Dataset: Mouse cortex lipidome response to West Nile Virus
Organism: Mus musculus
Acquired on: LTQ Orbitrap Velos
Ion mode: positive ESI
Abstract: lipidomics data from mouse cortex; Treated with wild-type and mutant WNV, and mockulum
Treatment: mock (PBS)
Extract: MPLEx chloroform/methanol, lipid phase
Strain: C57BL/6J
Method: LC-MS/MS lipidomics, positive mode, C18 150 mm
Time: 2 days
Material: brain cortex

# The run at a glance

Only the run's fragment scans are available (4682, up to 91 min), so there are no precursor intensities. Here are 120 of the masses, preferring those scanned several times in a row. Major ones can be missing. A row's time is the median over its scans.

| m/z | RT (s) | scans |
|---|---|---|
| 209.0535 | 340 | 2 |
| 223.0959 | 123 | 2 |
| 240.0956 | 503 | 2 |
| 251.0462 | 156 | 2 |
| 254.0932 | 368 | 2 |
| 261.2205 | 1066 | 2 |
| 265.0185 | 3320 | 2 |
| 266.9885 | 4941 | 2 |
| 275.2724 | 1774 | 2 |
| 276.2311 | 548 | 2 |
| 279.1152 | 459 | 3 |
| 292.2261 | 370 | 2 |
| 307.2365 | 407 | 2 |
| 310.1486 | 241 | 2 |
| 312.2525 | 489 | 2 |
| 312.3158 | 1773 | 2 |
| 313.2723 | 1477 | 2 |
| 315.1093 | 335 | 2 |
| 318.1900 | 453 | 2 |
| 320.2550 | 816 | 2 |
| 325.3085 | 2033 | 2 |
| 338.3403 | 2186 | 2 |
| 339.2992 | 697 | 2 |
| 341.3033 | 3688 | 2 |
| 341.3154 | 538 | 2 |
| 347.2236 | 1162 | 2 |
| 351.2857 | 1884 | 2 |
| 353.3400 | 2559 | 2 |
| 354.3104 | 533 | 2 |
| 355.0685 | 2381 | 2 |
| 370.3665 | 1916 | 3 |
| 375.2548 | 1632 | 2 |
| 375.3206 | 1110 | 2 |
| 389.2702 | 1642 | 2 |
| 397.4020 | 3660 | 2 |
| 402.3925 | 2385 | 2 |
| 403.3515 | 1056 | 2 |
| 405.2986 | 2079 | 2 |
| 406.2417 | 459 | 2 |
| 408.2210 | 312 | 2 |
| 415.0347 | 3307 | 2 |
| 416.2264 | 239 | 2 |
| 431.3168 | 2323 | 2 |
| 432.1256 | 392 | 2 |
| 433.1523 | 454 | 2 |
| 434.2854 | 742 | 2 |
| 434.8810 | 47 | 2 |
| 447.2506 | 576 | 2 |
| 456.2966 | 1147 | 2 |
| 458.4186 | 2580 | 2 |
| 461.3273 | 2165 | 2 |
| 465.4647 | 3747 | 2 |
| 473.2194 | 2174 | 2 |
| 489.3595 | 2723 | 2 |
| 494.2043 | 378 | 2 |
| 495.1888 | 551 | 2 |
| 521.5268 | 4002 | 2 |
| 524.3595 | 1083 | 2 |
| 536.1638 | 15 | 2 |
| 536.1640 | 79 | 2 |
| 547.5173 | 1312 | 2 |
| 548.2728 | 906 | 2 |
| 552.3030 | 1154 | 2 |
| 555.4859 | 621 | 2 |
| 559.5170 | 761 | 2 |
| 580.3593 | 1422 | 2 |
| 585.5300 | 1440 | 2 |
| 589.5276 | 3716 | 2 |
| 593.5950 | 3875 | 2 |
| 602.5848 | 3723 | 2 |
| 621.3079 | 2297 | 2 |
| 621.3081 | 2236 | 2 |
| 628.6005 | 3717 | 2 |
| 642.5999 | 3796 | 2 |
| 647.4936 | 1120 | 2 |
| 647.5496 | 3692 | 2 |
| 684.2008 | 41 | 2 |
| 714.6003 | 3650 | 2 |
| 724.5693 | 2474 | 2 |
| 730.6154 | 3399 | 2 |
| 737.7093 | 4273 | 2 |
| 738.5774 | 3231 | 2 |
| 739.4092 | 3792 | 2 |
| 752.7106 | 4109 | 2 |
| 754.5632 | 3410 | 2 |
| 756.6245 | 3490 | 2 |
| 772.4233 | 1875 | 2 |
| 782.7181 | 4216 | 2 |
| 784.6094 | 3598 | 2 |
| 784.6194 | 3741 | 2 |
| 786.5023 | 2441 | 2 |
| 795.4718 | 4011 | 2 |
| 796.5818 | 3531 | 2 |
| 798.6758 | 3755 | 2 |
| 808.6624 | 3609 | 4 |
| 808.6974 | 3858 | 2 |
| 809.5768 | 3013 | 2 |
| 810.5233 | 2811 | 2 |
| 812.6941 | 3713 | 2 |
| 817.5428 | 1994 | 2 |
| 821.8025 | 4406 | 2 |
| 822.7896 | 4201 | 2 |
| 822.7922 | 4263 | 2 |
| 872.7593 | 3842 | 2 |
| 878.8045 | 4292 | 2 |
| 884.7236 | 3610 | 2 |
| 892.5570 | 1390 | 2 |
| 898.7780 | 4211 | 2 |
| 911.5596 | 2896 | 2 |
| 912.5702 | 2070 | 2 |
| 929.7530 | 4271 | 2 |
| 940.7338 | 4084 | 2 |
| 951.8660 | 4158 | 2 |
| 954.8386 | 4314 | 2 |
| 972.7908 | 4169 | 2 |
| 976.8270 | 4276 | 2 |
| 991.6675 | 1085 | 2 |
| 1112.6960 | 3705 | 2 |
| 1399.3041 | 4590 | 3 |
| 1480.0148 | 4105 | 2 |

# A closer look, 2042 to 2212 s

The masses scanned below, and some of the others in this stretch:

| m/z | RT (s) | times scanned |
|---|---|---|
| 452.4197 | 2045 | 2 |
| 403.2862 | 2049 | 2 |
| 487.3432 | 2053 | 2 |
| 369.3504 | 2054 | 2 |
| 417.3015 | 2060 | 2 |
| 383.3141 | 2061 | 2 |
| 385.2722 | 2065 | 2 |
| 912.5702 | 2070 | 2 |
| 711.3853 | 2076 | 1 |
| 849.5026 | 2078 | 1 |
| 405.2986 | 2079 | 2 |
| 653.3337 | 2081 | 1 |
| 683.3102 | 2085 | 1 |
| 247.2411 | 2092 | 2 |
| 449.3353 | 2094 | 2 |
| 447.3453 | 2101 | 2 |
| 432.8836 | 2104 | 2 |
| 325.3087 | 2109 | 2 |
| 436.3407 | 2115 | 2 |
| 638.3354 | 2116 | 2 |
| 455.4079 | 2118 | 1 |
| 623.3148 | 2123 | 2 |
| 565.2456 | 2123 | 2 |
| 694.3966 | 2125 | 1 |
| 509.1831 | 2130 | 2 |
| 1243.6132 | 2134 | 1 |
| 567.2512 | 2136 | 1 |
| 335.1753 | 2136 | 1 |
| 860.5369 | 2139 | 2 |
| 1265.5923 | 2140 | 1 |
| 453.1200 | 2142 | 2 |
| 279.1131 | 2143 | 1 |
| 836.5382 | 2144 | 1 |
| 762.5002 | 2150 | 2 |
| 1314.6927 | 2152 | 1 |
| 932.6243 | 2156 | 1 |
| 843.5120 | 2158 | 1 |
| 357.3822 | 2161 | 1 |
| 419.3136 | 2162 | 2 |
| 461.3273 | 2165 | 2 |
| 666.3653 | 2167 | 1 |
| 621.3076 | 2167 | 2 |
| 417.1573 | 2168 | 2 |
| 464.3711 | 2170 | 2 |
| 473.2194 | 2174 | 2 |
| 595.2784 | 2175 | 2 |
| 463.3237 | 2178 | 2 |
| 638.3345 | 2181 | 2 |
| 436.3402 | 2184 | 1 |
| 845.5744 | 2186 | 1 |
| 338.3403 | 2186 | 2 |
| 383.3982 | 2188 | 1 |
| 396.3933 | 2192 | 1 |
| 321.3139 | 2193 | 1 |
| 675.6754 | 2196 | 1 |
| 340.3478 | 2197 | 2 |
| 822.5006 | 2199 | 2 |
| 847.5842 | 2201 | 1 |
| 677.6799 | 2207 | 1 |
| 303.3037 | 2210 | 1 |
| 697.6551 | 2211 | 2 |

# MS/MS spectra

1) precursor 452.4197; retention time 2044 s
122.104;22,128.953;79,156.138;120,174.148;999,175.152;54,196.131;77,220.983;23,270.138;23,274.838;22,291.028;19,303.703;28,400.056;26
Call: Low-mass fragments fit 174.148 C9H20NO2+, 156.138 C9H18NO+. Ranked ion formulas (unconfirmed): C27H54N3O2+ 0.15.

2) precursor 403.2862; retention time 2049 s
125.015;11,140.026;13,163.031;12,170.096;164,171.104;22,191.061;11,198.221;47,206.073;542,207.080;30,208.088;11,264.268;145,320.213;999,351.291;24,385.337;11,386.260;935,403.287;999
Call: Precursor loses NH3 to 386.260. Low-mass fragments fit 170.096 C12H12N+. Ranked ion formulas (unconfirmed): C25H40ClN2+ 0.39.

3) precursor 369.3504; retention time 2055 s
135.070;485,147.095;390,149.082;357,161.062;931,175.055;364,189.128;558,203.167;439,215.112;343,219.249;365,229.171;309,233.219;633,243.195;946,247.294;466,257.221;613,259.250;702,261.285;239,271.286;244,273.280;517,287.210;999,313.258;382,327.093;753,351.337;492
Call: Ion formula C27H45+; adduct and structure open. A better scan would help confirm this. Some main peaks are unassigned, so the spectrum may be mixed.

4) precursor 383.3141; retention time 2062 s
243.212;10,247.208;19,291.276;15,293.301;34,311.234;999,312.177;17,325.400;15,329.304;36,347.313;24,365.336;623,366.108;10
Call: Ion formula C23H43O4+; adduct and structure open. A better scan would help confirm this. Some main peaks are unassigned, so the spectrum may be mixed.

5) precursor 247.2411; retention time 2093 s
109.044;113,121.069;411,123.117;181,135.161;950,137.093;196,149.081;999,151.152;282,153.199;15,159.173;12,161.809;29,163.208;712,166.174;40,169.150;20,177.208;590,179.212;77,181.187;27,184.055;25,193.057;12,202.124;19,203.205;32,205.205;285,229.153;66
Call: Ion formula C18H31+; adduct and structure open. A better scan would help confirm this. Some main peaks are unassigned, so the spectrum may be mixed.

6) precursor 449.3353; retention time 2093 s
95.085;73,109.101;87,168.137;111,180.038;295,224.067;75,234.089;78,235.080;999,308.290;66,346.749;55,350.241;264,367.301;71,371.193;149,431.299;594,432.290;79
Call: Low-mass fragments fit 109.101 C8H13+, 95.085 C7H11+.

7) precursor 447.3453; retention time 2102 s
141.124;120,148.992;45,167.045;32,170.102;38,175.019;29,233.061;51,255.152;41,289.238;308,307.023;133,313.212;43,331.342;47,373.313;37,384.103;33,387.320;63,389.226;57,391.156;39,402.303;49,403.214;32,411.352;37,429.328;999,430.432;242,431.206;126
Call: Ion formula probably C28H47O4+.

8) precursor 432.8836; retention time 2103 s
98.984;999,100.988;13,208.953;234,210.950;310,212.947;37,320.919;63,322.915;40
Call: Likely inorganic or metal-containing ion.

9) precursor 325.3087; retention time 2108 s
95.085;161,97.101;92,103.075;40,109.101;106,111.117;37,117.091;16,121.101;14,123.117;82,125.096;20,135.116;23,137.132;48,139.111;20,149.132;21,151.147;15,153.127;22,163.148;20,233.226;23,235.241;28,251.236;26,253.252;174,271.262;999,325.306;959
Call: Ion formula C21H41O2+; adduct and structure open.
Peak assignments: m/z 95.085 C7H11+; m/z 97.101 C7H13+; m/z 103.075 C5H11O2+; m/z 109.101 C8H13+; m/z 123.117 C9H15+; m/z 137.132 C10H17+ (loss of C11H24O2); m/z 253.252 C17H33O+ (loss of C4H8O); m/z 271.262 C17H35O2+ (loss of C4H6); m/z 325.306 C21H41O2+ precursor
Possible structures (probability): cyclobutyl heptadecanoate, CCCCCCCCCCCCCCCCC(=O)OC1CCC1 as [M+H]+ 18%; CCCCCCCCCCCCCCCCC(=O)OC(C)C(C)O as [M+H-H2O]+ 3%; none of these 79%

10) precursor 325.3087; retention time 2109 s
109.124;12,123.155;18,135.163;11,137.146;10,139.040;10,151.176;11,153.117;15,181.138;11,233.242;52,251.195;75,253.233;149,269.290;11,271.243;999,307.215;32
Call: Ion formula C21H41O2+; adduct and structure open. A better scan would help confirm this. Some main peaks are unassigned, so the spectrum may be mixed.

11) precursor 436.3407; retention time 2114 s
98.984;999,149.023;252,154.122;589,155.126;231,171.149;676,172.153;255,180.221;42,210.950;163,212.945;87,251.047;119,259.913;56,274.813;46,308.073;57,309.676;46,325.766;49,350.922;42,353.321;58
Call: Low-mass fragments fit 171.149 C9H19N2O+, 154.122 C9H16NO+.

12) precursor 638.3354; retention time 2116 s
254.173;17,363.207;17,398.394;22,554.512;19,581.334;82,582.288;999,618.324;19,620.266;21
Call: Ion formula probably C33H54NO7P2+. This ion alone may not settle the call.

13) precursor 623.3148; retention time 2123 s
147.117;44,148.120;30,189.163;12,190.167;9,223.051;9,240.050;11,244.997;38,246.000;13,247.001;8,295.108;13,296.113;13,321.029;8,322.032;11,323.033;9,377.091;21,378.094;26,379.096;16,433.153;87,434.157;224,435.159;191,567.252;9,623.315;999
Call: Ion formula probably C33H51O7P2+. What was isolated is the M+2 isotope of that ion.

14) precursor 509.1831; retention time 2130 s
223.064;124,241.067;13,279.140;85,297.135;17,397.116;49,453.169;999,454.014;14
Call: Ranked ion formulas (unconfirmed): C26H29N4O5S+ 0.13.

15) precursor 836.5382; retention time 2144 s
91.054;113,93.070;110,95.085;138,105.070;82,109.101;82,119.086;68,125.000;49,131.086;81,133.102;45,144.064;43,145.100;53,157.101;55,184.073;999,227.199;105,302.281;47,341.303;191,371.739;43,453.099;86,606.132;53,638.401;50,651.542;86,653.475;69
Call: Likely formula C46H78NO10P ([M+H]+, ion C46H79NO10P+). Likely class: Glycerophospholipids.
Peak assignments: m/z 91.054 C7H7+; m/z 93.070 C7H9+; m/z 95.085 C7H11+; m/z 105.070 C8H9+; m/z 109.101 C8H13+; m/z 119.086 C9H11+; m/z 125.000 C2H6O4P+; m/z 131.086 C10H11+; m/z 133.102 C10H13+; m/z 145.100 C11H13+; m/z 157.101 C12H13+; m/z 184.073 C5H15NO4P+; m/z 227.199 C14H27O2+; m/z 341.303 C21H41O3+; m/z 638.401 C31H61NO10P+ (loss of C15H18)

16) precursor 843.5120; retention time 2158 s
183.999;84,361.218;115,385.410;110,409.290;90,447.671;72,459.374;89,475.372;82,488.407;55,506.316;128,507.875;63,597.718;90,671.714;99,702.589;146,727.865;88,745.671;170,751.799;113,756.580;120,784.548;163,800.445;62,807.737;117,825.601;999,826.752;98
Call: Ion formula probably C48H76O10P+. This ion alone may not settle the call. Some main peaks are unassigned, so the spectrum may be mixed.

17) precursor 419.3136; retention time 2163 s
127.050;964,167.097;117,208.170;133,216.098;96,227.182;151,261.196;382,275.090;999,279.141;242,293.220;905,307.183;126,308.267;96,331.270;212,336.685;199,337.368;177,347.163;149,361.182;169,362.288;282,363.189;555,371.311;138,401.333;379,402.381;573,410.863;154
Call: Ion formula C26H43O4+; adduct and structure open. A better scan would help confirm this. Some main peaks are unassigned, so the spectrum may be mixed.

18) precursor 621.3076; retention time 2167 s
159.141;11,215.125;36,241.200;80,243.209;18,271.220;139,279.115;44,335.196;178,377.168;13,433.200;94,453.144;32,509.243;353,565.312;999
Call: Ion formula C33H51O7P2+; adduct and structure open. A better scan would help confirm this.

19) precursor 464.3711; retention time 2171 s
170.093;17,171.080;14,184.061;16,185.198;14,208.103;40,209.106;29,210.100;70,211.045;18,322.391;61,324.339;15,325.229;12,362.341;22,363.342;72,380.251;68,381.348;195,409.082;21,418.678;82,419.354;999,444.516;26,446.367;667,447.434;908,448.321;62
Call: Ion formula probably C28H50NO4+. A better scan would help confirm this.

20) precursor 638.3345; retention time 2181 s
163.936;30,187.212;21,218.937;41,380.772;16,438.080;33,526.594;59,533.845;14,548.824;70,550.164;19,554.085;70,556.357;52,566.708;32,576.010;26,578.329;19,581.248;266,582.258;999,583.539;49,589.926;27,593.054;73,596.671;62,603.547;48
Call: Ion formula probably C33H54NO7P2+. This ion alone may not settle the call. Some main peaks are unassigned, so the spectrum may be mixed.

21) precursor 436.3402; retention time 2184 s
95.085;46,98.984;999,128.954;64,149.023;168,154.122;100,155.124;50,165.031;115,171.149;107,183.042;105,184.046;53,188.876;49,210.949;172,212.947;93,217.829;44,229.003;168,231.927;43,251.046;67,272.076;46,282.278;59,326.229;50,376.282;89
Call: Ion formula probably C26H46NO4+. A better scan would help confirm this. Some main peaks are unassigned, so the spectrum may be mixed.

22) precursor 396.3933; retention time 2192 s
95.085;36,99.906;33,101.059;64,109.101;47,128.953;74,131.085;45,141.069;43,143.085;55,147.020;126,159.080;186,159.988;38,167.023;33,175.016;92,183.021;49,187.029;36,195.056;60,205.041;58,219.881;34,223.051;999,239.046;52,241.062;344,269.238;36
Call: Low-mass fragments fit 143.085 C11H11+, 101.059 C5H9O2+.

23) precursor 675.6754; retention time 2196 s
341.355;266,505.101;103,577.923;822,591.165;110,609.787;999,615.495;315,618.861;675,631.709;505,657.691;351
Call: Likely inorganic or metal-containing ion.

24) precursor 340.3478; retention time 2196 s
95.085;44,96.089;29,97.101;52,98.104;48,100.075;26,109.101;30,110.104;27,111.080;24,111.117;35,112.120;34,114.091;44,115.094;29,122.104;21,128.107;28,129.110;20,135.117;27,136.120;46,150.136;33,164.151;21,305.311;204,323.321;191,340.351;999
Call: Precursor loses NH3 to 323.321, H2O + NH3 to 305.311. Low-mass fragments fit 135.117 C10H15+, 128.107 C7H14NO+, 114.091 C6H12NO+, 111.117 C8H15+, 111.080 C7H11O+, 109.101 C8H13+, 100.075 C5H10NO+, 97.101 C7H13+, 95.085 C7H11+.

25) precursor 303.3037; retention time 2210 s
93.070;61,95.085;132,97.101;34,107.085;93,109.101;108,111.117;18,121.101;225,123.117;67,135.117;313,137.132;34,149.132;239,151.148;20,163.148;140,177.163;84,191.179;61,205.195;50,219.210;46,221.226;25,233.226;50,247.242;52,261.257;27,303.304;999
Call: Ion formula C22H39+; adduct and structure open.
Peak assignments: m/z 93.070 C7H9+; m/z 95.085 C7H11+; m/z 97.101 C7H13+; m/z 107.085 C8H11+ (loss of C14H28); m/z 109.101 C8H13+ (loss of C14H26); m/z 111.117 C8H15+ (loss of C14H24); m/z 121.101 C9H13+ (loss of C13H26); m/z 123.117 C9H15+ (loss of C13H24); m/z 135.117 C10H15+ (loss of C12H24); m/z 137.132 C10H17+ (loss of C12H22); m/z 149.132 C11H17+ (loss of C11H22); m/z 151.148 C11H19+ (loss of C11H20); m/z 163.148 C12H19+ (loss of C10H20); m/z 177.163 C13H21+ (loss of C9H18); m/z 191.179 C14H23+ (loss of C8H16); m/z 205.195 C15H25+ (loss of C7H14); m/z 219.210 C16H27+ (loss of C6H12); m/z 221.226 C16H29+ (loss of C6H10); m/z 233.226 C17H29+ (loss of C5H10); m/z 247.242 C18H31+ (loss of C4H8); m/z 261.257 C19H33+ (loss of C3H6); m/z 303.304 C22H39+ precursor
Possible structures for C22H38 [M+H]+ (probability): CCC=CCC=CCC=CCC=CCCCCCCCCC (in silico) 11%; none of these 89%

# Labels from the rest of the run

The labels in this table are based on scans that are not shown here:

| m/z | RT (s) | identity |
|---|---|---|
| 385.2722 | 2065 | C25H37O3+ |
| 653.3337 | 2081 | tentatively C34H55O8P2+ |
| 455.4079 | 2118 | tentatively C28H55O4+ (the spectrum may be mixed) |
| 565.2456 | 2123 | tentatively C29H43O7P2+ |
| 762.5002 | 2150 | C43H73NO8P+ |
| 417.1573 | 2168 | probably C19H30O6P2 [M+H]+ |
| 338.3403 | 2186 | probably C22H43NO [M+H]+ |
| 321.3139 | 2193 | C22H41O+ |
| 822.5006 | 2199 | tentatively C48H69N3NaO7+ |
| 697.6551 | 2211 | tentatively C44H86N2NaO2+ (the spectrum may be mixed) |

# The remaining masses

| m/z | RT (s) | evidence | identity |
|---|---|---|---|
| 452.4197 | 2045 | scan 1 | unassigned |
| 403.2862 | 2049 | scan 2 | unassigned |
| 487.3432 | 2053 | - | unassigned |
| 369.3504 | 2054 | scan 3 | probably C27H45+ (the spectrum may be mixed) |
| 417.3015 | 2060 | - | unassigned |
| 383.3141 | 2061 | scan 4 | probably C23H43O4+ (the spectrum may be mixed) |
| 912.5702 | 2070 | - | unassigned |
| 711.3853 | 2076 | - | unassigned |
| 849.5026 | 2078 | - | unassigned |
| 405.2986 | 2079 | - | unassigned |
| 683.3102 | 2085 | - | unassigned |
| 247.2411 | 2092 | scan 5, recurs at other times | probably C18H31+ (the spectrum may be mixed) (perhaps background, or a peak's tail) |
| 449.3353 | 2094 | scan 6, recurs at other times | unassigned (perhaps background, or a peak's tail) |
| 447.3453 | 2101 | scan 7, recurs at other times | tentatively C28H47O4+ (perhaps background, or a peak's tail) |
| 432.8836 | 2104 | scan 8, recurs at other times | probably an inorganic or metal-containing ion (perhaps background, or a peak's tail) |
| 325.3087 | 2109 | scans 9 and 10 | C21H41O2+ |
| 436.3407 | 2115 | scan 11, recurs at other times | unassigned (perhaps background, or a peak's tail) |
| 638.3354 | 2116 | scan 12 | tentatively C33H54NO7P2+ |
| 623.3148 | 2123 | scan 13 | perhaps an isotope peak of C33H51O7P2+ |
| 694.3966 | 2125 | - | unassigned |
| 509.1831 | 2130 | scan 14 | unassigned |
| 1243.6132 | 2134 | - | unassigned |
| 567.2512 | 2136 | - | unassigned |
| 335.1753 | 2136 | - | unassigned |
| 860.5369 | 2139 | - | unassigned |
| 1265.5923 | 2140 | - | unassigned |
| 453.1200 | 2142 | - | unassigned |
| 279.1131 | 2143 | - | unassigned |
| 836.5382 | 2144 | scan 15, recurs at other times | probably C46H78NO10P [M+H]+ (perhaps background, or a peak's tail) |
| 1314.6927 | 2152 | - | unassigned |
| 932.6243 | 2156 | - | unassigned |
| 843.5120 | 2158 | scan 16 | tentatively C48H76O10P+ (the spectrum may be mixed) |
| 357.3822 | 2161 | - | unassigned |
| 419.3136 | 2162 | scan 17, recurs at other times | probably C26H43O4+ (the spectrum may be mixed) (perhaps background, or a peak's tail) |
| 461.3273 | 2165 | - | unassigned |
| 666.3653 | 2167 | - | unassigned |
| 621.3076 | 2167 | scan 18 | probably C33H51O7P2+ |
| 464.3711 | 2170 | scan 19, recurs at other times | tentatively C28H50NO4+ (perhaps background, or a peak's tail) |
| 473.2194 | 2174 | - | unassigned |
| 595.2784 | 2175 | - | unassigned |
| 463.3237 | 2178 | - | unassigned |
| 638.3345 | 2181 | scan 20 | tentatively C33H54NO7P2+ (the spectrum may be mixed) |
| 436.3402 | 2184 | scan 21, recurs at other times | tentatively C26H46NO4+ (the spectrum may be mixed) (perhaps background, or a peak's tail) |
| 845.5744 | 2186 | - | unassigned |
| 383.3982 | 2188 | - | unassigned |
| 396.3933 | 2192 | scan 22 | unassigned |
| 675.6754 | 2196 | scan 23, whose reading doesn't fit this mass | unassigned |
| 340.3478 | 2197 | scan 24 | unassigned |
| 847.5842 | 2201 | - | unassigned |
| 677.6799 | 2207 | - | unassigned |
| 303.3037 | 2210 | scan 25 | C22H39+ |